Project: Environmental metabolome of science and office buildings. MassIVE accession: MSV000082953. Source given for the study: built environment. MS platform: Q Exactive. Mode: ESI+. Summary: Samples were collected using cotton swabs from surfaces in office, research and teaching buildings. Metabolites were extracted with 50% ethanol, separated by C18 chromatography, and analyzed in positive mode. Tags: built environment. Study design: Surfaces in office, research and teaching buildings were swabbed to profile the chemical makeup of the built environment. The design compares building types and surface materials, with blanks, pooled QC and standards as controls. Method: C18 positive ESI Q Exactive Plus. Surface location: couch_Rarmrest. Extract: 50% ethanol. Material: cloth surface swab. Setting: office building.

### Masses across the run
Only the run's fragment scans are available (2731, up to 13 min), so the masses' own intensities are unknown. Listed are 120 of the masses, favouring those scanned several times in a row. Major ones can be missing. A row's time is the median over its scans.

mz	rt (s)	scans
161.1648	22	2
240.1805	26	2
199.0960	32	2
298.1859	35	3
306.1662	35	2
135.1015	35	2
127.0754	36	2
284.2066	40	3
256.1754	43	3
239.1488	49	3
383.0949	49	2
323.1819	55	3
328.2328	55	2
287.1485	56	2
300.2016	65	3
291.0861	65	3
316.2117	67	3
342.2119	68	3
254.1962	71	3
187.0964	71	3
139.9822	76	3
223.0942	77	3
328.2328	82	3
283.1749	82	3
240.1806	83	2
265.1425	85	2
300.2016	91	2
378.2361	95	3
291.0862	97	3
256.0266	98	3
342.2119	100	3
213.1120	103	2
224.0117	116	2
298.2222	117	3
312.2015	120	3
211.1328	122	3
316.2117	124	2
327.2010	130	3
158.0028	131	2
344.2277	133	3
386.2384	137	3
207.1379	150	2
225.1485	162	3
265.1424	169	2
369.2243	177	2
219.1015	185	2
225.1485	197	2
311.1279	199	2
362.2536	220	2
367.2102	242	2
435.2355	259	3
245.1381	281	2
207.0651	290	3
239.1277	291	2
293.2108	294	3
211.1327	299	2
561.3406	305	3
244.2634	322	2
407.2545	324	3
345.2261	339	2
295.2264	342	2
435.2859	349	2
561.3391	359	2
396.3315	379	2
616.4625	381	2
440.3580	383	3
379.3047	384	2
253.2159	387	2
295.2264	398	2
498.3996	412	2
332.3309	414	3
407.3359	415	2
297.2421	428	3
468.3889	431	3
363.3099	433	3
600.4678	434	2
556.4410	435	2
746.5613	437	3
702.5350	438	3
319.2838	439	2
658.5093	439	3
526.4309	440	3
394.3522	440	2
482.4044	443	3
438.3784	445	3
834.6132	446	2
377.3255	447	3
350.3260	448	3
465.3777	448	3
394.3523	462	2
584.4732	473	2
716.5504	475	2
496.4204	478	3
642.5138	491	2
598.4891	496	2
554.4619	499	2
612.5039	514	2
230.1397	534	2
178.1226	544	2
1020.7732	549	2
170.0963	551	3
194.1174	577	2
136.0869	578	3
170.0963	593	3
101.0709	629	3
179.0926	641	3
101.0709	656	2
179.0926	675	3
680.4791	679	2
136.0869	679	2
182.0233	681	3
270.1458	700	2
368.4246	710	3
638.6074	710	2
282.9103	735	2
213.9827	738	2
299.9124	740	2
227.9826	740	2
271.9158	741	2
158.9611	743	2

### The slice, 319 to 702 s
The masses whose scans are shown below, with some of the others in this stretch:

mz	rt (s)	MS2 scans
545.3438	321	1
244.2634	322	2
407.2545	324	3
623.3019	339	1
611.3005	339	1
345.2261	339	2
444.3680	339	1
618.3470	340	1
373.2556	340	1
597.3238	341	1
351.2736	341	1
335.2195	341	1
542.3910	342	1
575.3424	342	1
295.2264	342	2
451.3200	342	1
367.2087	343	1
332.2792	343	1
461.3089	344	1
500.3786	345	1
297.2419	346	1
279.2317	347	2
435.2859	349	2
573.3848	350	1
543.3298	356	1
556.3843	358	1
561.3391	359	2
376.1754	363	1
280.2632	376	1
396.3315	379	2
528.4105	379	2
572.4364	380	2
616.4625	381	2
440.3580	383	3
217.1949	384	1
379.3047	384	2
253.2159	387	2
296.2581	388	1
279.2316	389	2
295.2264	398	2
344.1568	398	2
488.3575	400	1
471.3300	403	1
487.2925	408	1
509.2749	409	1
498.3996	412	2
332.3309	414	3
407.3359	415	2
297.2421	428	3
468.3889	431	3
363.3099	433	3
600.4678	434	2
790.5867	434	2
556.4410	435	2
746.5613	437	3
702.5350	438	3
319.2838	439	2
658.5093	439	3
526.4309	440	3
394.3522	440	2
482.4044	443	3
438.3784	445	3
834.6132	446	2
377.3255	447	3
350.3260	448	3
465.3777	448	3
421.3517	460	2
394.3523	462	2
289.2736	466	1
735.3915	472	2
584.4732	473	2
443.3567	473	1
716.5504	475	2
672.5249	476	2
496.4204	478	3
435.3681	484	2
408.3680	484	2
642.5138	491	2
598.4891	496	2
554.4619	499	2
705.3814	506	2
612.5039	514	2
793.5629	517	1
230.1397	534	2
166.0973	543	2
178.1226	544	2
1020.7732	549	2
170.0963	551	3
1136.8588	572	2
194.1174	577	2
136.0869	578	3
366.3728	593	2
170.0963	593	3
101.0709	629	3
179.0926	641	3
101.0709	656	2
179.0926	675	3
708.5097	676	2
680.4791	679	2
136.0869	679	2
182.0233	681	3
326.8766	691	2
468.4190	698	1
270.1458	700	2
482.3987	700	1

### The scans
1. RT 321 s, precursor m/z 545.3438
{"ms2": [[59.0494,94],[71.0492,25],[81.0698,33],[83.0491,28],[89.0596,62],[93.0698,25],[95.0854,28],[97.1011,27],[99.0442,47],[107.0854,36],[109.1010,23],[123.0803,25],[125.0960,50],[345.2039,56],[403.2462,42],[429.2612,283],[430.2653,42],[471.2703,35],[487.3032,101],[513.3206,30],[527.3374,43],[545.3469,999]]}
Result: Likely formula C30H50O7 ([M+Na]+, ion C30H50NaO7+). (p = 0.95).
Peak assignments: m/z 59.0494 C3H7O+; m/z 71.0492 C4H7O+; m/z 81.0698 C6H9+; m/z 83.0491 C5H7O+; m/z 93.0698 C7H9+; m/z 95.0854 C7H11+; m/z 97.1011 C7H13+; m/z 99.0442 C5H7O2+; m/z 107.0854 C8H11+; m/z 109.1010 C8H13+; m/z 123.0803 C8H11O+; m/z 125.0960 C8H13O+; m/z 345.2039 C19H30NaO4+; m/z 429.2612 C24H38NaO5+ (C6H12O2 lost); m/z 471.2703 C26H40NaO6+ (C4H10O lost); m/z 545.3469 C30H50NaO7+ (precursor)

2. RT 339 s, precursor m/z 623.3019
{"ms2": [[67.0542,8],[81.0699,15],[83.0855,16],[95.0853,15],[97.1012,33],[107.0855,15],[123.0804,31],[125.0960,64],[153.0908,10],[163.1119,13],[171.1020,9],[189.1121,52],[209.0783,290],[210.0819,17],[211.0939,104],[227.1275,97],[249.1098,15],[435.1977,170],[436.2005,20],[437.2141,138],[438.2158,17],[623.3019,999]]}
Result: Tentative composition C30H48NaO12+. (p = 0.58).
Peak assignments: m/z 81.0699 C6H9+; m/z 83.0855 C6H11+; m/z 95.0853 C7H11+; m/z 97.1012 C7H13+; m/z 107.0855 C8H11+; m/z 123.0804 C8H11O+; m/z 125.0960 C8H13O+; m/z 163.1119 C11H15O+; m/z 189.1121 C9H17O4+; m/z 209.0783 C9H14NaO4+; m/z 211.0939 C9H16NaO4+; m/z 227.1275 C12H19O4+; m/z 249.1098 C12H18NaO4+; m/z 435.1977 C21H32NaO8+ (C9H16O4 lost); m/z 437.2141 C21H34NaO8+ (C9H14O4 lost); m/z 623.3019 C30H48NaO12+ (precursor)

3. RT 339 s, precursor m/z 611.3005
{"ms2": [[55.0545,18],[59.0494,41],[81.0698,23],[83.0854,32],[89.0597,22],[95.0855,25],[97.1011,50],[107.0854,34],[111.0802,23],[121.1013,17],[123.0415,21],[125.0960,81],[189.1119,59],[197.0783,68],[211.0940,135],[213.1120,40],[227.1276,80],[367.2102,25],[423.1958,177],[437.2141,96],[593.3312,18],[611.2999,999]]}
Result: Tentative composition C29H48NaO12+. (p = 0.88).
Peak assignments: m/z 55.0545 C4H7+; m/z 59.0494 C3H7O+; m/z 81.0698 C6H9+; m/z 83.0854 C6H11+; m/z 89.0597 C4H9O2+; m/z 95.0855 C7H11+; m/z 97.1011 C7H13+; m/z 107.0854 C8H11+; m/z 111.0802 C7H11O+; m/z 121.1013 C9H13+; m/z 123.0415 C5H8NaO2+; m/z 125.0960 C8H13O+; m/z 189.1119 C9H17O4+; m/z 197.0783 C8H14NaO4+; m/z 211.0940 C9H16NaO4+; m/z 213.1120 C11H17O4+; m/z 227.1276 C12H19O4+; m/z 437.2141 C21H34NaO8+ (C8H14O4 lost); m/z 611.2999 C29H48NaO12+ (precursor)

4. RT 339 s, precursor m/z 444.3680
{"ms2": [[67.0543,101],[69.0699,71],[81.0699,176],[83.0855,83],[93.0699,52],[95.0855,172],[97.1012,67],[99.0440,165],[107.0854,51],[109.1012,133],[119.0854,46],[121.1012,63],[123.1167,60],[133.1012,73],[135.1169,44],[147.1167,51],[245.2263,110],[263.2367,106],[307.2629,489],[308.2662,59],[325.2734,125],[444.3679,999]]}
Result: Formula candidates: C25H50NO5+, score 0.26. Fragments with one fitting formula: 147.1167 C11H15+, 135.1169 C10H15+, 133.1012 C10H13+, 123.1167 C9H15+, 121.1012 C9H13+, 119.0854 C9H11+, 109.1012 C8H13+, 107.0854 C8H11+, 99.0440 C5H7O2+, 97.1012 C7H13+, 95.0855 C7H11+, 93.0699 C7H9+, 83.0855 C6H11+, 81.0699 C6H9+, 69.0699 C5H9+, 67.0543 C5H7+.

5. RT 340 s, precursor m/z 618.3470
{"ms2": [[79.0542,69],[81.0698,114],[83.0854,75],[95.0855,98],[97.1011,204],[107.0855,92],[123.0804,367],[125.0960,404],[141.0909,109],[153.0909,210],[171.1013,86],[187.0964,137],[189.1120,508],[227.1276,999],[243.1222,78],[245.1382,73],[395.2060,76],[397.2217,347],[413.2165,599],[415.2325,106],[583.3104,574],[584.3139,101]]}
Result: Tentative composition C30H52NO12+. Another ion of the same compound would help confirm this. (p = 0.88).
Peak assignments: m/z 79.0542 C6H7+; m/z 81.0698 C6H9+; m/z 83.0854 C6H11+; m/z 95.0855 C7H11+; m/z 97.1011 C7H13+; m/z 107.0855 C8H11+; m/z 123.0804 C8H11O+; m/z 125.0960 C8H13O+; m/z 141.0909 C8H13O2+; m/z 153.0909 C9H13O2+; m/z 171.1013 C9H15O3+; m/z 187.0964 C9H15O4+; m/z 189.1120 C9H17O4+; m/z 227.1276 C12H19O4+; m/z 243.1222 C12H19O5+; m/z 245.1382 C12H21O5+; m/z 395.2060 C21H31O7+; m/z 397.2217 C21H33O7+; m/z 413.2165 C21H33O8+; m/z 415.2325 C21H35O8+; m/z 583.3104 C30H47O11+ (H2O + NH3 lost)

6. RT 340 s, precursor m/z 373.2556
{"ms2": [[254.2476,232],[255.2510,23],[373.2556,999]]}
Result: Ion formula C18H38NaO6+; adduct and structure open. Another ion of the same compound would help confirm this.

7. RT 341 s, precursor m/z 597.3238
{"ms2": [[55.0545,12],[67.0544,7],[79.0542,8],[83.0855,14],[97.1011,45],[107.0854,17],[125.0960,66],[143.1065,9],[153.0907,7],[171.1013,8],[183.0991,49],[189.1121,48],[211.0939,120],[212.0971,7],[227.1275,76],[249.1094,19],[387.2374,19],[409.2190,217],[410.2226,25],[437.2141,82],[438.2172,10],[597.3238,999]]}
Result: Tentative composition C29H50NaO11+.
Peak assignments: m/z 55.0545 C4H7+; m/z 83.0855 C6H11+; m/z 97.1011 C7H13+; m/z 107.0854 C8H11+; m/z 125.0960 C8H13O+; m/z 143.1065 C8H15O2+; m/z 183.0991 C8H16NaO3+; m/z 189.1121 C9H17O4+; m/z 211.0939 C9H16NaO4+; m/z 227.1275 C12H19O4+; m/z 249.1094 C12H18NaO4+; m/z 387.2374 C20H35O7+; m/z 409.2190 C20H34NaO7+ (C9H16O4 lost); m/z 437.2141 C21H34NaO8+ (C8H16O3 lost); m/z 597.3238 C29H50NaO11+ (precursor)

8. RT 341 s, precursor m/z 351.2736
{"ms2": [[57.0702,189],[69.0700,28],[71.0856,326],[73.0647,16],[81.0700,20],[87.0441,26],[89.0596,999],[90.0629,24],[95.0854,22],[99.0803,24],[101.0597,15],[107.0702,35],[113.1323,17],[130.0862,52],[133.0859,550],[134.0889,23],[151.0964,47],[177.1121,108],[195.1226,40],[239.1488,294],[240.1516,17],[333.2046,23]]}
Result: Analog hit: Laureth-5 | CCCCCCCCCCCCOCCOCCOCCOCCOCCO | [M+H]+ | delta -56.0626 | -C4H8. (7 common, 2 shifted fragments) Likely C18H38O6, observed as [M+H]+. Most simply C4H8 fewer (shorter chain), position undetermined. Treat the relationship as a lead only.
Peak assignments: m/z 57.0702 C4H9+; m/z 71.0856 C5H11+; m/z 89.0596 C4H9O2+; m/z 113.1323 C8H17+; m/z 133.0859 C6H13O3+; m/z 151.0964 C6H15O4+; m/z 177.1121 C8H17O4+ (C10H22O2 lost); m/z 195.1226 C8H19O5+ (C10H20O lost); m/z 239.1488 C10H23O6+ (C8H16 lost)

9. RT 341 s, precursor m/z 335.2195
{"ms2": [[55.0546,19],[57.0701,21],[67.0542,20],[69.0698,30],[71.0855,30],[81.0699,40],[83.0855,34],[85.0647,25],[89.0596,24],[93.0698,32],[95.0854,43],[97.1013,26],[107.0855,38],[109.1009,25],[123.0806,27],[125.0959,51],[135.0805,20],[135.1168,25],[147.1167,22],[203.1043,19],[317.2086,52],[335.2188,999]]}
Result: Tentative composition C18H32NaO4+. A better scan would help confirm this. (p = 0.89).
Peak assignments: m/z 55.0546 C4H7+; m/z 57.0701 C4H9+; m/z 67.0542 C5H7+; m/z 69.0698 C5H9+; m/z 71.0855 C5H11+; m/z 81.0699 C6H9+; m/z 83.0855 C6H11+; m/z 85.0647 C5H9O+; m/z 93.0698 C7H9+; m/z 95.0854 C7H11+; m/z 97.1013 C7H13+; m/z 107.0855 C8H11+; m/z 109.1009 C8H13+; m/z 123.0806 C8H11O+; m/z 125.0959 C8H13O+; m/z 135.0805 C9H11O+; m/z 135.1168 C10H15+; m/z 147.1167 C11H15+; m/z 203.1043 C11H16NaO2+ (C7H16O2 lost); m/z 317.2086 C18H30NaO3+ (H2O lost); m/z 335.2188 C18H32NaO4+ (precursor)

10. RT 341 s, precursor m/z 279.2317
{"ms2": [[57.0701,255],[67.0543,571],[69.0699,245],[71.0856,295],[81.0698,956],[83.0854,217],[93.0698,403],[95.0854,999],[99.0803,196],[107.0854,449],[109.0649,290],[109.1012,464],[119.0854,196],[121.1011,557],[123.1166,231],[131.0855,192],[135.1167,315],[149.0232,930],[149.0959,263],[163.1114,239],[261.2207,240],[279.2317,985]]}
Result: Tentatively the lipid FA 18:2;O (C18H32O3, [M+H-H2O]+). (p = 0.53).
Peak assignments: m/z 57.0701 C4H9+; m/z 67.0543 C5H7+; m/z 69.0699 C5H9+; m/z 71.0856 C5H11+; m/z 81.0698 C6H9+ (C12H22O2 lost); m/z 83.0854 C6H11+ (C12H20O2 lost); m/z 93.0698 C7H9+ (C11H22O2 lost); m/z 95.0854 C7H11+ (C11H20O2 lost); m/z 99.0803 C6H11O+ (C12H20O lost); m/z 107.0854 C8H11+ (C10H20O2 lost); m/z 109.0649 C7H9O+ (C11H22O lost); m/z 109.1012 C8H13+ (C10H18O2 lost); m/z 119.0854 C9H11+ (C9H20O2 lost); m/z 121.1011 C9H13+ (C9H18O2 lost); m/z 123.1166 C9H15+ (C9H16O2 lost); m/z 131.0855 C10H11+; m/z 135.1167 C10H15+ (C8H16O2 lost); m/z 149.0959 C10H13O+ (C8H18O lost); m/z 163.1114 C11H15O+ (C7H16O lost); m/z 261.2207 C18H29O+ (H2O lost); m/z 279.2317 C18H31O2+ (precursor)

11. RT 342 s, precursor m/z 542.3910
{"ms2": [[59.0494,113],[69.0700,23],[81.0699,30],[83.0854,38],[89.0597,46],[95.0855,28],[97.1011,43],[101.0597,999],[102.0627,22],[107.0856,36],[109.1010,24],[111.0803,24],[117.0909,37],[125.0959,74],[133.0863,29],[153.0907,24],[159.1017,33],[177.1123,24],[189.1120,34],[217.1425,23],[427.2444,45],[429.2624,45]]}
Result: Likely formula C26H52O10 ([M+NH4]+, ion C26H56NO10+). A better scan would help confirm this. (p = 0.71).
Chance of each structure for C26H52O10 [M+NH4]+: CC(=O)OCC(C)OCC(C)OCC(C)OCC(C)OCC(C)OCC(C)OCC(C)OCC(C)O (in silico) 0.09; CC(=O)OCCCOCCCOCCCOCCCOCCCOCCCOCCCOCCCO 0.05; not listed 0.86
Peak assignments: m/z 59.0494 C3H7O+; m/z 89.0597 C4H9O2+; m/z 97.1011 C7H13+; m/z 101.0597 C5H9O2+; m/z 125.0959 C8H13O+

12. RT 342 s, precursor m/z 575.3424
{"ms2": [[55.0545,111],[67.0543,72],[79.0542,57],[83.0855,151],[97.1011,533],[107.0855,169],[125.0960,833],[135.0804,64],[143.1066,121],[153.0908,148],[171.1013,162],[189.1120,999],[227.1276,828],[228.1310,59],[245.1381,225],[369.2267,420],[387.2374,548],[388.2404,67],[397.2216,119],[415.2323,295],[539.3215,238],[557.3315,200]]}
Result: Tentative composition C29H51O11+.
Peak assignments: m/z 55.0545 C4H7+; m/z 67.0543 C5H7+; m/z 79.0542 C6H7+; m/z 83.0855 C6H11+; m/z 97.1011 C7H13+; m/z 107.0855 C8H11+; m/z 125.0960 C8H13O+; m/z 135.0804 C9H11O+; m/z 143.1066 C8H15O2+; m/z 153.0908 C9H13O2+; m/z 171.1013 C9H15O3+; m/z 189.1120 C9H17O4+; m/z 227.1276 C12H19O4+; m/z 245.1381 C12H21O5+; m/z 369.2267 C20H33O6+; m/z 387.2374 C20H35O7+ (C9H16O4 lost); m/z 397.2216 C21H33O7+ (C8H18O4 lost); m/z 415.2323 C21H35O8+ (C8H16O3 lost); m/z 539.3215 C29H47O9+ (2 H2O lost); m/z 557.3315 C29H49O10+ (H2O lost)

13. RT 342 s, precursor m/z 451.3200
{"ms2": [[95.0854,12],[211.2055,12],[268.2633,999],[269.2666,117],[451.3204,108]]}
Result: Likely formula C22H46N2O5S ([M+H]+, ion C22H47N2O5S+). (p = 0.79).
Chance of each structure for C22H46N2O5S [M+H]+: CCCCCCCCCCCCCC(=O)NCCC[N+](C)(C)CC(O)CS(=O)(=O)[O-] 0.49; not listed 0.51
Peak assignments: m/z 268.2633 C17H34NO+ (C5H13NO4S lost); m/z 451.3204 C22H47N2O5S+ (precursor)

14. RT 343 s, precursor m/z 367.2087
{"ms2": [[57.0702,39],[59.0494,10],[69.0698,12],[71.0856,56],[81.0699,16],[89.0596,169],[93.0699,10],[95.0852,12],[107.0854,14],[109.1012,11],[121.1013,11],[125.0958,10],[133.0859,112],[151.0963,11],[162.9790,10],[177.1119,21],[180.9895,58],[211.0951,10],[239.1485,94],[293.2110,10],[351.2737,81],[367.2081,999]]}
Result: Likely formula C18H32O6 ([M+Na]+, ion C18H32NaO6+). (p = 0.80).
Peak assignments: m/z 57.0702 C4H9+; m/z 59.0494 C3H7O+; m/z 69.0698 C5H9+; m/z 71.0856 C5H11+; m/z 81.0699 C6H9+; m/z 89.0596 C4H9O2+; m/z 93.0699 C7H9+; m/z 95.0852 C7H11+; m/z 107.0854 C8H11+; m/z 109.1012 C8H13+; m/z 121.1013 C9H13+; m/z 125.0958 C8H13O+; m/z 133.0859 C6H13O3+; m/z 151.0963 C6H15O4+; m/z 177.1119 C8H17O4+ (C10H15NaO2 lost); m/z 239.1485 C10H23O6+ (C8H9Na lost); m/z 293.2110 C18H29O3+; m/z 367.2081 C18H32NaO6+ (precursor)

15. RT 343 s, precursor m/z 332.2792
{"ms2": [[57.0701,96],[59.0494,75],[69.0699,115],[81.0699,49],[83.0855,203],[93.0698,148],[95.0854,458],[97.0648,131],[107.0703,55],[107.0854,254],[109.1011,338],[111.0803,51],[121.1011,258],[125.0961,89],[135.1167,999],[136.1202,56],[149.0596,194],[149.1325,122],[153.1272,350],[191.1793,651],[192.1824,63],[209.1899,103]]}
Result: Likely formula C18H34O4 ([M+NH4]+, ion C18H38NO4+). (p = 0.88).
Chance of each structure for C18H34O4 [M+NH4]+: CC(C)CC(C)(C#CC(C)(CC(C)C)OCCO)OCCO 0.15; not listed 0.85
Peak assignments: m/z 57.0701 C4H9+; m/z 59.0494 C3H7O+; m/z 69.0699 C5H9+; m/z 81.0699 C6H9+; m/z 83.0855 C6H11+; m/z 93.0698 C7H9+; m/z 95.0854 C7H11+; m/z 97.0648 C6H9O+; m/z 107.0703 C4H11O3+; m/z 107.0854 C8H11+; m/z 109.1011 C8H13+; m/z 111.0803 C7H11O+; m/z 121.1011 C9H13+; m/z 125.0961 C8H13O+; m/z 135.1167 C10H15+; m/z 149.1325 C11H17+; m/z 153.1272 C10H17O+

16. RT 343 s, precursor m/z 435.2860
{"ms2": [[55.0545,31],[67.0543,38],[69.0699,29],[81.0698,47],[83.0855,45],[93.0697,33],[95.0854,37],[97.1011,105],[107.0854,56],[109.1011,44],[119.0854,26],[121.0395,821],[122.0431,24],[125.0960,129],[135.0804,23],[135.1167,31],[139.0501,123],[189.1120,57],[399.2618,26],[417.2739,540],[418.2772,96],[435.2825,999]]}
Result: Formula candidates: C24H39N2O5+, score 0.89. If C24H39N2O5+: fragments: 417.2739 C24H37N2O4+, 189.1120 C9H17O4+, 139.0501 C6H7N2O2+, 125.0960 C8H13O+, 121.0395 C6H5N2O+, 109.1011 C8H13+, 107.0854 C8H11+, 97.1011 C7H13+, 95.0854 C7H11+, 93.0697 C7H9+, 83.0855 C6H11+, 81.0698 C6H9+, 67.0543 C5H7+.

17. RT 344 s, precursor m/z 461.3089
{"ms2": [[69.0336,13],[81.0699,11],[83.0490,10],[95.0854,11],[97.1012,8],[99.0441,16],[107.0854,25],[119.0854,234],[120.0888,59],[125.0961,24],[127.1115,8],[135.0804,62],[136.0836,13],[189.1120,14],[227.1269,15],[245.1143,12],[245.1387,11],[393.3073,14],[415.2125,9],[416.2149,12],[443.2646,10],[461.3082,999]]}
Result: Likely formula C22H46O8 ([M+Na]+, ion C22H46NaO8+). Another ion of the same compound would help confirm this. (p = 0.70).
Peak assignments: m/z 69.0336 C4H5O+; m/z 81.0699 C6H9+; m/z 83.0490 C5H7O+; m/z 95.0854 C7H11+; m/z 99.0441 C5H7O2+; m/z 107.0854 C8H11+; m/z 119.0854 C9H11+; m/z 125.0961 C8H13O+; m/z 135.0804 C9H11O+; m/z 189.1120 C9H17O4+; m/z 227.1269 C12H19O4+; m/z 245.1387 C12H21O5+; m/z 461.3082 C22H46NaO8+ (precursor)

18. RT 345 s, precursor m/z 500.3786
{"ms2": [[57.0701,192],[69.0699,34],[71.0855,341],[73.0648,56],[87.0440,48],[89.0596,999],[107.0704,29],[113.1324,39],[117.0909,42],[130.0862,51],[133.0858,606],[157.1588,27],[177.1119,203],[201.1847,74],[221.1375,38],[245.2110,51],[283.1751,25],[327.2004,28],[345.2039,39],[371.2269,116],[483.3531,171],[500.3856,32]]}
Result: [M+NH4]+ of C24H50O9; best candidate, uncertain: CCCCCCCCOCCOCCOCCOCCOCCOCCOCCOCCO. (p = 0.65). Class: Organooxygen compounds.
Chance of each structure for C24H50O9 [M+NH4]+: CCCCCCCCOCCOCCOCCOCCOCCOCCOCCOCCO 0.65; not listed 0.35
Peak assignments: m/z 57.0701 C4H9+; m/z 71.0855 C5H11+; m/z 73.0648 C4H9O+; m/z 87.0440 C4H7O2+; m/z 89.0596 C4H9O2+; m/z 117.0909 C6H13O2+; m/z 133.0858 C6H13O3+; m/z 177.1119 C8H17O4+; m/z 201.1847 C12H25O2+; m/z 245.2110 C14H29O3+; m/z 371.2269 C16H35O9+ (C8H19N lost); m/z 483.3531 C24H51O9+ (NH3 lost)

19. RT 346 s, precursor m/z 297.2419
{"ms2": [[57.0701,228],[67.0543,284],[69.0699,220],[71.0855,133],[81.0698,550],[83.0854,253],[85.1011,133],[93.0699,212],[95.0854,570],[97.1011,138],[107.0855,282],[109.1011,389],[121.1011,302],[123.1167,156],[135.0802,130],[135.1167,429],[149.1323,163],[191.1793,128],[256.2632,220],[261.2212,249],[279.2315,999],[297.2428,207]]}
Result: Appears at about the same time as scan 10, and the two masses fit one molecule, C18H32O3, as [M+H-H2O]+ there and [M+H]+ here. Tentatively the lipid FA 18:2;O (C18H32O3, [M+H]+). (p = 0.54).
Peak assignments: m/z 57.0701 C4H9+; m/z 67.0543 C5H7+; m/z 69.0699 C5H9+; m/z 71.0855 C5H11+; m/z 81.0698 C6H9+; m/z 83.0854 C6H11+; m/z 85.1011 C6H13+; m/z 93.0699 C7H9+; m/z 95.0854 C7H11+; m/z 97.1011 C7H13+; m/z 107.0855 C8H11+ (C10H22O3 lost); m/z 109.1011 C8H13+ (C10H20O3 lost); m/z 121.1011 C9H13+ (C9H20O3 lost); m/z 123.1167 C9H15+ (C9H18O3 lost); m/z 135.0802 C9H11O+; m/z 135.1167 C10H15+ (C8H18O3 lost); m/z 149.1323 C11H17+ (C7H16O3 lost); m/z 191.1793 C14H23+ (C4H10O3 lost); m/z 261.2212 C18H29O+ (2 H2O lost); m/z 279.2315 C18H31O2+ (H2O lost); m/z 297.2428 C18H33O3+ (precursor)

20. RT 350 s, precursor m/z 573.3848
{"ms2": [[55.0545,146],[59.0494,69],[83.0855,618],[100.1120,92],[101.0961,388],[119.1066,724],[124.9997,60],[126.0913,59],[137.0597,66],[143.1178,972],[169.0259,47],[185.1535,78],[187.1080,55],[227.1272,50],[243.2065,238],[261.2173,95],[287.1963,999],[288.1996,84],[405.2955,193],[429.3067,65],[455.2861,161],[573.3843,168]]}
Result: The ion at 287.1963 would be the monomer if this is a proton-bound dimer. Fragments with one fitting formula: 143.1178 C7H15N2O+, 126.0913 C7H12NO+, 119.1066 C6H15O2+, 101.0961 C6H13O+, 100.1120 C6H14N+, 83.0855 C6H11+, 59.0494 C3H7O+, 55.0545 C4H7+.

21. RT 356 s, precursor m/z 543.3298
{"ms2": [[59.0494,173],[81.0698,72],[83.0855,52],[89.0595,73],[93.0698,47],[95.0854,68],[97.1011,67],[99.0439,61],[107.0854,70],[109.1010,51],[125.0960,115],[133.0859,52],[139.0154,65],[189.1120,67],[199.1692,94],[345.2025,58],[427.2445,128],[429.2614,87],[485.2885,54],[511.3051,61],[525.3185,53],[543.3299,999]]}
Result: Tentative composition C30H48NaO7+. Another ion of the same compound would help confirm this. (p = 0.67).
Peak assignments: m/z 59.0494 C3H7O+; m/z 81.0698 C6H9+; m/z 83.0855 C6H11+; m/z 93.0698 C7H9+; m/z 95.0854 C7H11+; m/z 97.1011 C7H13+; m/z 99.0439 C5H7O2+; m/z 107.0854 C8H11+; m/z 109.1010 C8H13+; m/z 125.0960 C8H13O+; m/z 189.1120 C9H17O4+; m/z 199.1692 C12H23O2+; m/z 345.2025 C19H30NaO4+ (C11H18O3 lost); m/z 427.2445 C24H36NaO5+ (C6H12O2 lost); m/z 429.2614 C24H38NaO5+ (C6H10O2 lost); m/z 525.3185 C30H46NaO6+ (H2O lost); m/z 543.3299 C30H48NaO7+ (precursor)

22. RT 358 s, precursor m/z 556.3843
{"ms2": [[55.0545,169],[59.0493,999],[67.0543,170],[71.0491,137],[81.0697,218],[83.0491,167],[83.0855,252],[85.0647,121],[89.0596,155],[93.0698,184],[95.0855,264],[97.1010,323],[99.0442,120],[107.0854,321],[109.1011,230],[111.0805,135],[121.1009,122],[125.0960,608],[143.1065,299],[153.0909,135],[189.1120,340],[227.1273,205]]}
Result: Likely formula C30H50O8 ([M+NH4]+, ion C30H54NO8+). Another ion of the same compound would help confirm this. (p = 0.80).
Peak assignments: m/z 55.0545 C4H7+; m/z 59.0493 C3H7O+; m/z 67.0543 C5H7+; m/z 71.0491 C4H7O+; m/z 81.0697 C6H9+; m/z 83.0491 C5H7O+; m/z 83.0855 C6H11+; m/z 85.0647 C5H9O+; m/z 93.0698 C7H9+; m/z 95.0855 C7H11+; m/z 97.1010 C7H13+; m/z 99.0442 C5H7O2+; m/z 107.0854 C8H11+; m/z 109.1011 C8H13+; m/z 111.0805 C7H11O+; m/z 121.1009 C9H13+; m/z 125.0960 C8H13O+; m/z 143.1065 C8H15O2+; m/z 153.0909 C9H13O2+; m/z 189.1120 C9H17O4+; m/z 227.1273 C12H19O4+

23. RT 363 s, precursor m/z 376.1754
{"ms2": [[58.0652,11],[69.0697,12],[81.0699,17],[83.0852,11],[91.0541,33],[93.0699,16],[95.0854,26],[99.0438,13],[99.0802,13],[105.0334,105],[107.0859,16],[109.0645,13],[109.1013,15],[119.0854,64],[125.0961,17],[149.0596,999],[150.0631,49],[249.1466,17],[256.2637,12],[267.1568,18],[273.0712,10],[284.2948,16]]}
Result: Triethylene glycol dibenzoate, O=C(OCCOCCOCCOC(=O)c1ccccc1)c1ccccc1; C20H22O6, [M+NH4]+. No standard was run. (p = 0.94). Class: Benzene and substituted derivatives.
Chance of each structure for C20H22O6 [M+NH4]+: Triethylene glycol dibenzoate, O=C(OCCOCCOCCOC(=O)c1ccccc1)c1ccccc1 0.94; not listed 0.06
Peak assignments: m/z 105.0334 C7H5O+ benzoyl; m/z 119.0854 C9H11+; m/z 149.0596 C9H9O2+

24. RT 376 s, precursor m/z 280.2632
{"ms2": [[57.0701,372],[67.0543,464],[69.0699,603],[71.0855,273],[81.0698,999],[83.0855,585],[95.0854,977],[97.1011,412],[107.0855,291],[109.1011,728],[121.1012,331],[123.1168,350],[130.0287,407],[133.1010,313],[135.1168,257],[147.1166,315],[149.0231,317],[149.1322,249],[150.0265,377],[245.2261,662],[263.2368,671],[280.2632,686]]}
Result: Ion formula C18H34NO+; adduct and structure open. (p = 1.00). Class: Fatty Acyls. May be an in-source fragment.
Peak assignments: m/z 57.0701 C4H9+; m/z 67.0543 C5H7+; m/z 69.0699 C5H9+; m/z 71.0855 C5H11+; m/z 81.0698 C6H9+ (C12H25NO lost); m/z 83.0855 C6H11+ (C12H23NO lost); m/z 95.0854 C7H11+ (C11H23NO lost); m/z 97.1011 C7H13+ (C11H21NO lost); m/z 107.0855 C8H11+ (C10H23NO lost); m/z 109.1011 C8H13+ (C10H21NO lost); m/z 121.1012 C9H13+ (C9H21NO lost); m/z 123.1168 C9H15+ (C9H19NO lost); m/z 133.1010 C10H13+; m/z 135.1168 C10H15+ (C8H19NO lost); m/z 147.1166 C11H15+; m/z 149.1322 C11H17+ (C7H17NO lost); m/z 245.2261 C18H29+ (H2O + NH3 lost); m/z 263.2368 C18H31O+ (NH3 lost); m/z 280.2632 C18H34NO+ (precursor)

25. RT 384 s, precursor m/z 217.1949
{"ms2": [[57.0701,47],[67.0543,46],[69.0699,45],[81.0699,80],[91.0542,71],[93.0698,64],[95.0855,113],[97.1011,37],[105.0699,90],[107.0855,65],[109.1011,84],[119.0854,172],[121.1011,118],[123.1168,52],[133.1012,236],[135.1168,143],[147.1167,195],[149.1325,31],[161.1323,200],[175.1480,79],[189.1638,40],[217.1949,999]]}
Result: Ion formula C16H25+; adduct and structure open. (p = 1.00).
Peak assignments: m/z 57.0701 C4H9+ (C12H16 lost); m/z 67.0543 C5H7+ (C11H18 lost); m/z 69.0699 C5H9+ (C11H16 lost); m/z 81.0699 C6H9+ (C10H16 lost); m/z 91.0542 C7H7+ (C9H18 lost); m/z 93.0698 C7H9+ (C9H16 lost); m/z 95.0855 C7H11+ (C9H14 lost); m/z 97.1011 C7H13+ (C9H12 lost); m/z 105.0699 C8H9+ (C8H16 lost); m/z 107.0855 C8H11+ (C8H14 lost); m/z 109.1011 C8H13+ (C8H12 lost); m/z 119.0854 C9H11+ (C7H14 lost); m/z 121.1011 C9H13+ (C7H12 lost); m/z 123.1168 C9H15+ (C7H10 lost); m/z 133.1012 C10H13+ (C6H12 lost); m/z 135.1168 C10H15+ (C6H10 lost); m/z 147.1167 C11H15+ (C5H10 lost); m/z 149.1325 C11H17+ (C5H8 lost); m/z 161.1323 C12H17+ (C4H8 lost); m/z 175.1480 C13H19+ (C3H6 lost); m/z 189.1638 C14H21+ (C2H4 lost); m/z 217.1949 C16H25+ (precursor)

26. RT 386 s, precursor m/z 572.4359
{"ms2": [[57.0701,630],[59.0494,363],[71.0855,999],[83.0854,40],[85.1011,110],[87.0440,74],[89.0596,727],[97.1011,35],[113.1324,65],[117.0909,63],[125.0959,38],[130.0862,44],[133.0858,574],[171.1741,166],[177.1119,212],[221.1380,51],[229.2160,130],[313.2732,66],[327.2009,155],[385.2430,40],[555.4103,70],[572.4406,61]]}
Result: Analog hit: Polidocanol | CCCCCCCCCCCCOCCOCCOCCOCCOCCOCCOCCOCCOCCO | [M+NH4]+ | delta -28.0313 | -C2H4. (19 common, 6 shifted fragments) Ion C28H62NO10+, neutral C28H58O10. The scaffold is a hypothesis.
Peak assignments: m/z 57.0701 C4H9+; m/z 71.0855 C5H11+; m/z 83.0854 C6H11+; m/z 85.1011 C6H13+; m/z 87.0440 C4H7O2+; m/z 89.0596 C4H9O2+; m/z 97.1011 C7H13+; m/z 113.1324 C8H17+; m/z 117.0909 C6H13O2+; m/z 133.0858 C6H13O3+; m/z 177.1119 C8H17O4+; m/z 221.1380 C10H21O5+; m/z 229.2160 C14H29O2+; m/z 327.2009 C14H31O8+; m/z 555.4103 C28H59O10+ (NH3 lost); m/z 572.4406 C28H62NO10+ (precursor)

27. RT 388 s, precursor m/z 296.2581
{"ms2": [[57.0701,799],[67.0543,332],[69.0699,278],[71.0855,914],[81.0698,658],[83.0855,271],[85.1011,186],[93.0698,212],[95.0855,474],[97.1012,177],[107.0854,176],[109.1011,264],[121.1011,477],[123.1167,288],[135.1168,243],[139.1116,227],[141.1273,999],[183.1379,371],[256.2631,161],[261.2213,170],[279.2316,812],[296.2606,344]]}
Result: Ion formula C18H34NO2+; adduct and structure open. (p = 1.00).
Peak assignments: m/z 57.0701 C4H9+; m/z 67.0543 C5H7+; m/z 69.0699 C5H9+; m/z 71.0855 C5H11+; m/z 81.0698 C6H9+; m/z 83.0855 C6H11+; m/z 85.1011 C6H13+; m/z 93.0698 C7H9+; m/z 95.0855 C7H11+; m/z 97.1012 C7H13+ (C11H21NO2 lost); m/z 107.0854 C8H11+ (C10H23NO2 lost); m/z 109.1011 C8H13+ (C10H21NO2 lost); m/z 121.1011 C9H13+ (C9H21NO2 lost); m/z 123.1167 C9H15+ (C9H19NO2 lost); m/z 135.1168 C10H15+ (C8H19NO2 lost); m/z 139.1116 C9H15O+ (C9H19NO lost); m/z 141.1273 C9H17O+ (C9H17NO lost); m/z 183.1379 C11H19O2+ (C7H15N lost); m/z 261.2213 C18H29O+ (H2O + NH3 lost); m/z 279.2316 C18H31O2+ (NH3 lost); m/z 296.2606 C18H34NO2+ (precursor)

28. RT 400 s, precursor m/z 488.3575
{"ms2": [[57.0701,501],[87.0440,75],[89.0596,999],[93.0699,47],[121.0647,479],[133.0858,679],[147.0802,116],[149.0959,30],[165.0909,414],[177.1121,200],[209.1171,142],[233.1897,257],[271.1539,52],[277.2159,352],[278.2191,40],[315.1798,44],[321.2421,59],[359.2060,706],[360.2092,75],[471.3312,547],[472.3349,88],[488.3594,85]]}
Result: Likely CC(C)(C)CC(C)(C)c1ccc(OCCOCCOCCOCCOCCOCCO)cc1 (C26H46O7, [M+NH4]+). (p = 0.78). Class: Benzene and substituted derivatives.
Chance of each structure for C26H46O7 [M+NH4]+: CC(C)(C)CC(C)(C)c1ccc(OCCOCCOCCOCCOCCOCCO)cc1 0.78; not listed 0.22
Peak assignments: m/z 57.0701 C4H9+; m/z 87.0440 C4H7O2+; m/z 93.0699 C7H9+; m/z 121.0647 C8H9O+; m/z 147.0802 C10H11O+; m/z 165.0909 C10H13O2+; m/z 209.1171 C12H17O3+; m/z 233.1897 C16H25O+; m/z 271.1539 C14H23O5+; m/z 315.1798 C16H27O6+ (C10H23NO lost); m/z 359.2060 C18H31O7+ (C8H19N lost); m/z 471.3312 C26H47O7+ (NH3 lost); m/z 488.3594 C26H50NO7+ (precursor)

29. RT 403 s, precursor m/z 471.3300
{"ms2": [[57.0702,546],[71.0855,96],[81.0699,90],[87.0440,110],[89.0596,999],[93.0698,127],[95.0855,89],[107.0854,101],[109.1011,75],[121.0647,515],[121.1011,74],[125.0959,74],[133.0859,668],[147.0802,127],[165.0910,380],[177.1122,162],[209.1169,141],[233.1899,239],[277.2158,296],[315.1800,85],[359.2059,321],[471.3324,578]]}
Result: Comes out with scan 28, and the two masses fit one molecule, C26H46O7, as [M+NH4]+ there and [M+H]+ here. That would make the ion C26H47O7+.
Chance of each structure for C26H46O7 [M+H]+: CC(C)(C)CC(C)(C)c1ccc(OCCOCCOCCOCCOCCOCCO)cc1 0.47; CCCCCCCCc1ccc(OCCOCCOCCOCCOCCOCCO)cc1 0.04; not listed 0.49
Peak assignments: m/z 57.0702 C4H9+; m/z 71.0855 C5H11+; m/z 81.0699 C6H9+; m/z 87.0440 C4H7O2+; m/z 93.0698 C7H9+; m/z 95.0855 C7H11+; m/z 107.0854 C8H11+; m/z 109.1011 C8H13+; m/z 121.0647 C8H9O+; m/z 121.1011 C9H13+; m/z 125.0959 C8H13O+; m/z 147.0802 C10H11O+; m/z 165.0910 C10H13O2+; m/z 209.1169 C12H17O3+; m/z 233.1899 C16H25O+; m/z 277.2158 C18H29O2+ (C8H18O5 lost); m/z 315.1800 C16H27O6+ (C10H20O lost); m/z 359.2059 C18H31O7+ (C8H16 lost); m/z 471.3324 C26H47O7+ (precursor)

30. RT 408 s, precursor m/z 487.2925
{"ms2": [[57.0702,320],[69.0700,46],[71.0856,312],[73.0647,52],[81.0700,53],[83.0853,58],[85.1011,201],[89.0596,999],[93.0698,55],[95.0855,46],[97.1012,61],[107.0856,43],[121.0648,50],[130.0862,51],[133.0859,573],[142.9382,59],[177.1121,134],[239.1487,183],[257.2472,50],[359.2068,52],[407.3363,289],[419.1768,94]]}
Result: Tentatively C12-alkyl-5-ethoxy-sulfate, CCCCCCCCCCCCOCCOCCOCCOCCOCCOS(=O)(=O)O or a related isomer (C22H46O9S, [M+H]+). (p = 0.66). Class: Organic sulfuric acids and derivatives.
Peak assignments: m/z 57.0702 C4H9+; m/z 69.0700 C5H9+; m/z 71.0856 C5H11+; m/z 73.0647 C4H9O+; m/z 81.0700 C6H9+; m/z 83.0853 C6H11+; m/z 85.1011 C6H13+; m/z 89.0596 C4H9O2+; m/z 93.0698 C7H9+; m/z 95.0855 C7H11+; m/z 97.1012 C7H13+; m/z 107.0856 C8H11+; m/z 121.0648 C8H9O+; m/z 133.0859 C6H13O3+; m/z 177.1121 C8H17O4+; m/z 239.1487 C10H23O6+; m/z 257.2472 C16H33O2+; m/z 407.3363 C22H47O6+ (SO3 lost)

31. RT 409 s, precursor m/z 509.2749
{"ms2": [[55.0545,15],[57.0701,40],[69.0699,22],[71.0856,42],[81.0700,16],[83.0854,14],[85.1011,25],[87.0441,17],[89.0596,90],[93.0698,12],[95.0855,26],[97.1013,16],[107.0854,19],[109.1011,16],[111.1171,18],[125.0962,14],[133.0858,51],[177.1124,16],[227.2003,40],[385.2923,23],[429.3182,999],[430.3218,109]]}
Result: Comes out with scan 30, and together they fit one molecule, C22H46O9S, as [M+H]+ there and [M+Na]+ here. Tentatively C12-alkyl-5-ethoxy-sulfate, CCCCCCCCCCCCOCCOCCOCCOCCOCCOS(=O)(=O)O or a related isomer (C22H46O9S, [M+Na]+). (p = 0.65). Class: Organic sulfuric acids and derivatives.
Peak assignments: m/z 71.0856 C5H11+; m/z 89.0596 C4H9O2+; m/z 133.0858 C6H13O3+; m/z 227.2003 C14H27O2+; m/z 429.3182 C22H46NaO6+ (SO3 lost)

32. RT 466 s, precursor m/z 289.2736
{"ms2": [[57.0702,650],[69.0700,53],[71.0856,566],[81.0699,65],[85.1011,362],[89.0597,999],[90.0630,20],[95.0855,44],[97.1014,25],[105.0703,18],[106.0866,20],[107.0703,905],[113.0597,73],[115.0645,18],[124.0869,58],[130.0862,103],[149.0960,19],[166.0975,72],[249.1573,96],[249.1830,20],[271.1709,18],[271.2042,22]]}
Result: Likely formula C17H36O3 ([M+H]+, ion C17H37O3+). (p = 0.97). Class: Organooxygen compounds.
Chance of each structure for C17H36O3 [M+H]+: 2-(2-tridecoxyethoxy)ethanol, CCCCCCCCCCCCCOCCOCCO 0.27; not listed 0.73
Peak assignments: m/z 57.0702 C4H9+; m/z 69.0700 C5H9+; m/z 71.0856 C5H11+; m/z 81.0699 C6H9+; m/z 85.1011 C6H13+; m/z 95.0855 C7H11+; m/z 107.0703 C4H11O3+ (C13H26 lost)

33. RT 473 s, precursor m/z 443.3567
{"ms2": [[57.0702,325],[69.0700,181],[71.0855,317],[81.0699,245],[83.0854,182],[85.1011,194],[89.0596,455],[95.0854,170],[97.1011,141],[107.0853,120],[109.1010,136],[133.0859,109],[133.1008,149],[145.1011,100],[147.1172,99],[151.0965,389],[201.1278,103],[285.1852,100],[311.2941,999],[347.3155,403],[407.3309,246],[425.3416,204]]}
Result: Fragments with one fitting formula: 151.0965 C6H15O4+, 147.1172 C11H15+, 145.1011 C11H13+, 133.1008 C10H13+, 133.0859 C6H13O3+, 109.1010 C8H13+, 107.0853 C8H11+, 97.1011 C7H13+, 95.0854 C7H11+, 89.0596 C4H9O2+, 85.1011 C6H13+, 83.0854 C6H11+, 81.0699 C6H9+, 71.0855 C5H11+, 69.0700 C5H9+, 57.0702 C4H9+.

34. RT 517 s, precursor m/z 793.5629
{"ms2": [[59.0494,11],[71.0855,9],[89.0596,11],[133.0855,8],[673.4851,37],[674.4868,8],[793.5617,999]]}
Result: Likely formula C40H82O13 ([M+Na]+, ion C40H82NaO13+). (p = 0.91). Class: Organooxygen compounds. Another ion of the same compound would help confirm this.
Peak assignments: m/z 59.0494 C3H7O+; m/z 71.0855 C5H11+; m/z 89.0596 C4H9O2+; m/z 133.0855 C6H13O3+; m/z 673.4851 C35H70NaO10+ (C5H12O3 lost); m/z 793.5617 C40H82NaO13+ (precursor)

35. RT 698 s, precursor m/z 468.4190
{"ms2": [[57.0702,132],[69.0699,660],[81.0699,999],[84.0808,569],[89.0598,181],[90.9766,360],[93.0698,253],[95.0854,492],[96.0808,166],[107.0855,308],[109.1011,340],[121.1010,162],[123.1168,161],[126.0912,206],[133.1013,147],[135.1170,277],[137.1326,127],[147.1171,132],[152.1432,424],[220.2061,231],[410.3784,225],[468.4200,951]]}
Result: Likely formula C32H53NO ([M+H]+, ion C32H54NO+). (p = 0.84). Class: Prenol lipids.
Peak assignments: m/z 57.0702 C4H9+; m/z 69.0699 C5H9+; m/z 81.0699 C6H9+; m/z 84.0808 C5H10N+; m/z 93.0698 C7H9+; m/z 95.0854 C7H11+; m/z 96.0808 C6H10N+; m/z 107.0855 C8H11+; m/z 109.1011 C8H13+; m/z 121.1010 C9H13+; m/z 123.1168 C9H15+; m/z 126.0912 C7H12NO+; m/z 133.1013 C10H13+; m/z 135.1170 C10H15+; m/z 137.1326 C10H17+; m/z 147.1171 C11H15+; m/z 152.1432 C10H18N+; m/z 220.2061 C15H26N+; m/z 410.3784 C29H48N+ (C3H6O lost); m/z 468.4200 C32H54NO+ (precursor)

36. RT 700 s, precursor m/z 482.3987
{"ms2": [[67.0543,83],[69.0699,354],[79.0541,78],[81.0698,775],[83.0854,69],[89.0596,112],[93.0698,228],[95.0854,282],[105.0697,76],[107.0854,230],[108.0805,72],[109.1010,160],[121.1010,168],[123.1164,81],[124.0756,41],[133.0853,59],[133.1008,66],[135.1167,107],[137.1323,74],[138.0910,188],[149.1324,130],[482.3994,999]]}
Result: Precursor ion composition C32H52NO2+; no structure assigned.
Peak assignments: m/z 67.0543 C5H7+; m/z 69.0699 C5H9+; m/z 79.0541 C6H7+; m/z 81.0698 C6H9+; m/z 83.0854 C6H11+; m/z 93.0698 C7H9+; m/z 95.0854 C7H11+; m/z 105.0697 C8H9+; m/z 107.0854 C8H11+; m/z 108.0805 C7H10N+; m/z 109.1010 C8H13+; m/z 121.1010 C9H13+; m/z 123.1164 C9H15+; m/z 124.0756 C7H10NO+; m/z 133.1008 C10H13+; m/z 135.1167 C10H15+; m/z 137.1323 C10H17+; m/z 138.0910 C8H12NO+; m/z 149.1324 C11H17+; m/z 482.3994 C32H52NO2+ (precursor)

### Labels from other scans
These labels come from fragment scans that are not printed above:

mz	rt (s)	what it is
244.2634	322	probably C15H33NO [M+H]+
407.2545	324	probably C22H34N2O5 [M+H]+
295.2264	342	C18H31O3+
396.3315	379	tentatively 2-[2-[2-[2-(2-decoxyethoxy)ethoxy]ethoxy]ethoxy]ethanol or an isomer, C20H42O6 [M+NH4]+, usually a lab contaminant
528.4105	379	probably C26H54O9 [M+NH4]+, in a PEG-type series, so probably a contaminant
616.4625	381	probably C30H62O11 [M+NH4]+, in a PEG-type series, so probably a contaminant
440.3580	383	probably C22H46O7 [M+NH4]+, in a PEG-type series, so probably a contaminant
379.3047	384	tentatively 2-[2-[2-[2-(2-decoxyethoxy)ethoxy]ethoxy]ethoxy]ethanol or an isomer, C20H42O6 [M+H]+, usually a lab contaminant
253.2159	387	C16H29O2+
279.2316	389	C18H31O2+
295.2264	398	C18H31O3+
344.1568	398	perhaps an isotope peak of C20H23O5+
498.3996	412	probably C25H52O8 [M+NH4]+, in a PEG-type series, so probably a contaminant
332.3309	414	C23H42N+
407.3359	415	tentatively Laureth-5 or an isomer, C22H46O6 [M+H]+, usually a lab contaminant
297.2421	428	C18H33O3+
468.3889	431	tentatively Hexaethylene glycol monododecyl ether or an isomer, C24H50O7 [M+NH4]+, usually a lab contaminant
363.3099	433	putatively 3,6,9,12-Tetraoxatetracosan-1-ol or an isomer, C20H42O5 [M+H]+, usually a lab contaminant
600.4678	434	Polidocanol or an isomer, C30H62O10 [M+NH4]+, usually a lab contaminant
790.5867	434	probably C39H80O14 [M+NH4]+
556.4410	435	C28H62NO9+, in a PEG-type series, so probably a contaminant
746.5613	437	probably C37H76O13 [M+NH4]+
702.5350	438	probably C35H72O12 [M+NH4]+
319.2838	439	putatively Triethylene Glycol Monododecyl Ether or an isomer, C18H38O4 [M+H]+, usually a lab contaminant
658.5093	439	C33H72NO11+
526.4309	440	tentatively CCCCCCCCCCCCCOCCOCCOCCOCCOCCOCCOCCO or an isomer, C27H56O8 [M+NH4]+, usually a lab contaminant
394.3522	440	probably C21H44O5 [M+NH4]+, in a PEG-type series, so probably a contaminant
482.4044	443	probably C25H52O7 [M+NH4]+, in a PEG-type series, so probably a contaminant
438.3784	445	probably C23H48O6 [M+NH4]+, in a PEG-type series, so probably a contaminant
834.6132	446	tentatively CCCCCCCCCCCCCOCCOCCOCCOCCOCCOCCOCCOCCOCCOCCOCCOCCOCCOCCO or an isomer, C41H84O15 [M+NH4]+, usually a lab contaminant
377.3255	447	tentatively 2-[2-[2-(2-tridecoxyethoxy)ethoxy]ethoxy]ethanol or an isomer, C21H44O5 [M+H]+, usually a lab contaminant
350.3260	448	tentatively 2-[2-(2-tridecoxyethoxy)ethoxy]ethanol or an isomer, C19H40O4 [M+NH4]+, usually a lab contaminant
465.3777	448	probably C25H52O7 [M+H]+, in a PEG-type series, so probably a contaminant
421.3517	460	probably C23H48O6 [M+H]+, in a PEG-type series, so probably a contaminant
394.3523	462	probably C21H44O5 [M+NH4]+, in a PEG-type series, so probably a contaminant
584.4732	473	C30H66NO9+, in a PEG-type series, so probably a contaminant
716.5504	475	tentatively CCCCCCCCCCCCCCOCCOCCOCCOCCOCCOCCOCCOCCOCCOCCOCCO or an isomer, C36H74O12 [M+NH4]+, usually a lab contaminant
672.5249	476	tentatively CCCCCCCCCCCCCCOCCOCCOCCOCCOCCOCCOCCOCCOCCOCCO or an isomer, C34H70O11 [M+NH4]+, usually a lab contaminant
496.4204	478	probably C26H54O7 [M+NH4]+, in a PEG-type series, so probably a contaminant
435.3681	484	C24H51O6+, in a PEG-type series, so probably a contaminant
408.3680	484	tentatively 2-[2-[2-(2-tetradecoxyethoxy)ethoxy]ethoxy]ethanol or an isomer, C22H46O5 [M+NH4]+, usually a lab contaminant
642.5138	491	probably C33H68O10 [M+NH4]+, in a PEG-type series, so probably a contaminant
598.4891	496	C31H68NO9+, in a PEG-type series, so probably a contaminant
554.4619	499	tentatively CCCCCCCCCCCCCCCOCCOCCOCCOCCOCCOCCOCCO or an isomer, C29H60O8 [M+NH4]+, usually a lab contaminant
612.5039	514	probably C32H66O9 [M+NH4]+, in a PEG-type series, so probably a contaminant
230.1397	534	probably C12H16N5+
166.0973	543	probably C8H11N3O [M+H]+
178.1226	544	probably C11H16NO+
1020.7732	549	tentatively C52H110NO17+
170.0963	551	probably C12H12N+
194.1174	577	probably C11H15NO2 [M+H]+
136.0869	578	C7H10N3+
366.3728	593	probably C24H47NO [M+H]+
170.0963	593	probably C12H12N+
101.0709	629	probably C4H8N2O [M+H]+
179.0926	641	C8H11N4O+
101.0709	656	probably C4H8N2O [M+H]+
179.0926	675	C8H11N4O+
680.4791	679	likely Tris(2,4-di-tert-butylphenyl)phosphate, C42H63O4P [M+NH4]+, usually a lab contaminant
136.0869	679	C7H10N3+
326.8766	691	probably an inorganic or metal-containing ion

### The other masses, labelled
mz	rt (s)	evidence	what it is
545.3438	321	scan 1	probably C30H50O7 [M+Na]+
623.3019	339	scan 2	tentatively C30H48NaO12+
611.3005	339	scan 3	tentatively C29H48NaO12+
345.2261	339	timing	probably [M+H]+ of the molecule that gives 367.2087 (C18H32O6)
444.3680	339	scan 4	not assigned
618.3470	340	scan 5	tentatively C30H52NO12+
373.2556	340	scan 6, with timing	probably [M+Na]+ of the molecule that gives 351.2736 (C18H38O6)
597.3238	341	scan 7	tentatively C29H50NaO11+
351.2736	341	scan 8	probably C18H38O6 [M+H]+
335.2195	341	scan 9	tentatively C18H32NaO4+
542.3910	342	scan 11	probably C26H52O10 [M+NH4]+
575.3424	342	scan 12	tentatively C29H51O11+
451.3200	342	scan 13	probably C22H46N2O5S [M+H]+
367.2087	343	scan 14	probably C18H32O6 [M+Na]+
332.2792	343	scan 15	probably C18H34O4 [M+NH4]+
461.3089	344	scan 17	probably C22H46O8 [M+Na]+
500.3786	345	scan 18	tentatively CCCCCCCCOCCOCCOCCOCCOCCOCCOCCOCCO, C24H50O9 [M+NH4]+, usually a lab contaminant
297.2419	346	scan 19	tentatively FA 18:2;O, C18H32O3 [M+H]+
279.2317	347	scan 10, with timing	probably [M+H-H2O]+ of the molecule that gives 297.2419 (tentatively FA 18:2;O)
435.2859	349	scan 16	not assigned
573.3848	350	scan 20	not assigned
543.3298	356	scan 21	tentatively C30H48NaO7+
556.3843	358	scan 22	probably C30H50O8 [M+NH4]+
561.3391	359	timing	probably [M+Na]+ of the molecule that gives 556.3843 (C30H50O8)
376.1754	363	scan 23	Triethylene glycol dibenzoate, C20H22O6 [M+NH4]+, usually a lab contaminant
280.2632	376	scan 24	C18H34NO+
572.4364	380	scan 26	probably C28H58O10 [M+NH4]+, in a PEG-type series, so probably a contaminant
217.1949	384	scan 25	C16H25+
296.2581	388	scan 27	C18H34NO2+
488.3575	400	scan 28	likely CC(C)(C)CC(C)(C)c1ccc(OCCOCCOCCOCCOCCOCCO)cc1, C26H46O7 [M+NH4]+, usually a lab contaminant
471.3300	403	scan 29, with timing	probably [M+H]+ of the molecule that gives 488.3575 (C26H46O7), usually a lab contaminant
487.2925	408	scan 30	tentatively C12-alkyl-5-ethoxy-sulfate or an isomer, C22H46O9S [M+H]+, usually a lab contaminant
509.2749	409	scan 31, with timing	probably [M+Na]+ of the molecule that gives 487.2925 (tentatively C12-alkyl-5-ethoxy-sulfate or an isomer), usually a lab contaminant
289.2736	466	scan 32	probably C17H36O3 [M+H]+, in a PEG-type series, so probably a contaminant
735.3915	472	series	likely a PEG-type polymer or detergent, one of a series 44.026 Da apart in neutral mass
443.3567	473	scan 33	not assigned
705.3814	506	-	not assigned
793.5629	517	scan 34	probably C40H82O13 [M+Na]+
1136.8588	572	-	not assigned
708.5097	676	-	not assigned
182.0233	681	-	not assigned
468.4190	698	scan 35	probably C32H53NO [M+H]+
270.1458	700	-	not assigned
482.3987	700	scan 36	C32H52NO2+

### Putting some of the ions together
- At 341 s, 2 masses probably come from one molecule, C18H38O6: 351.2736 [M+H]+ and 373.2556 [M+Na]+.
- At 343 s, 2 masses probably come from one molecule, C18H32O6: 367.2087 [M+Na]+ and 345.2261 [M+H]+.
- At 346 s, 2 masses probably come from one molecule, tentatively FA 18:2;O (C18H32O3): 297.2419 [M+H]+ and 279.2317 [M+H-H2O]+.
- At 358 s, 2 masses probably come from one molecule, C30H50O8: 556.3843 [M+NH4]+ and 561.3391 [M+Na]+.
- At 400 s, 2 masses probably come from one molecule, likely CC(C)(C)CC(C)(C)c1ccc(OCCOCCOCCOCCOCCOCCO)cc1 (C26H46O7), usually a lab contaminant: 488.3575 [M+NH4]+ and 471.3300 [M+H]+.
- At 408 s, 2 masses probably come from one molecule, tentatively C12-alkyl-5-ethoxy-sulfate or an isomer (C22H46O9S), usually a lab contaminant: 487.2925 [M+H]+ and 509.2749 [M+Na]+.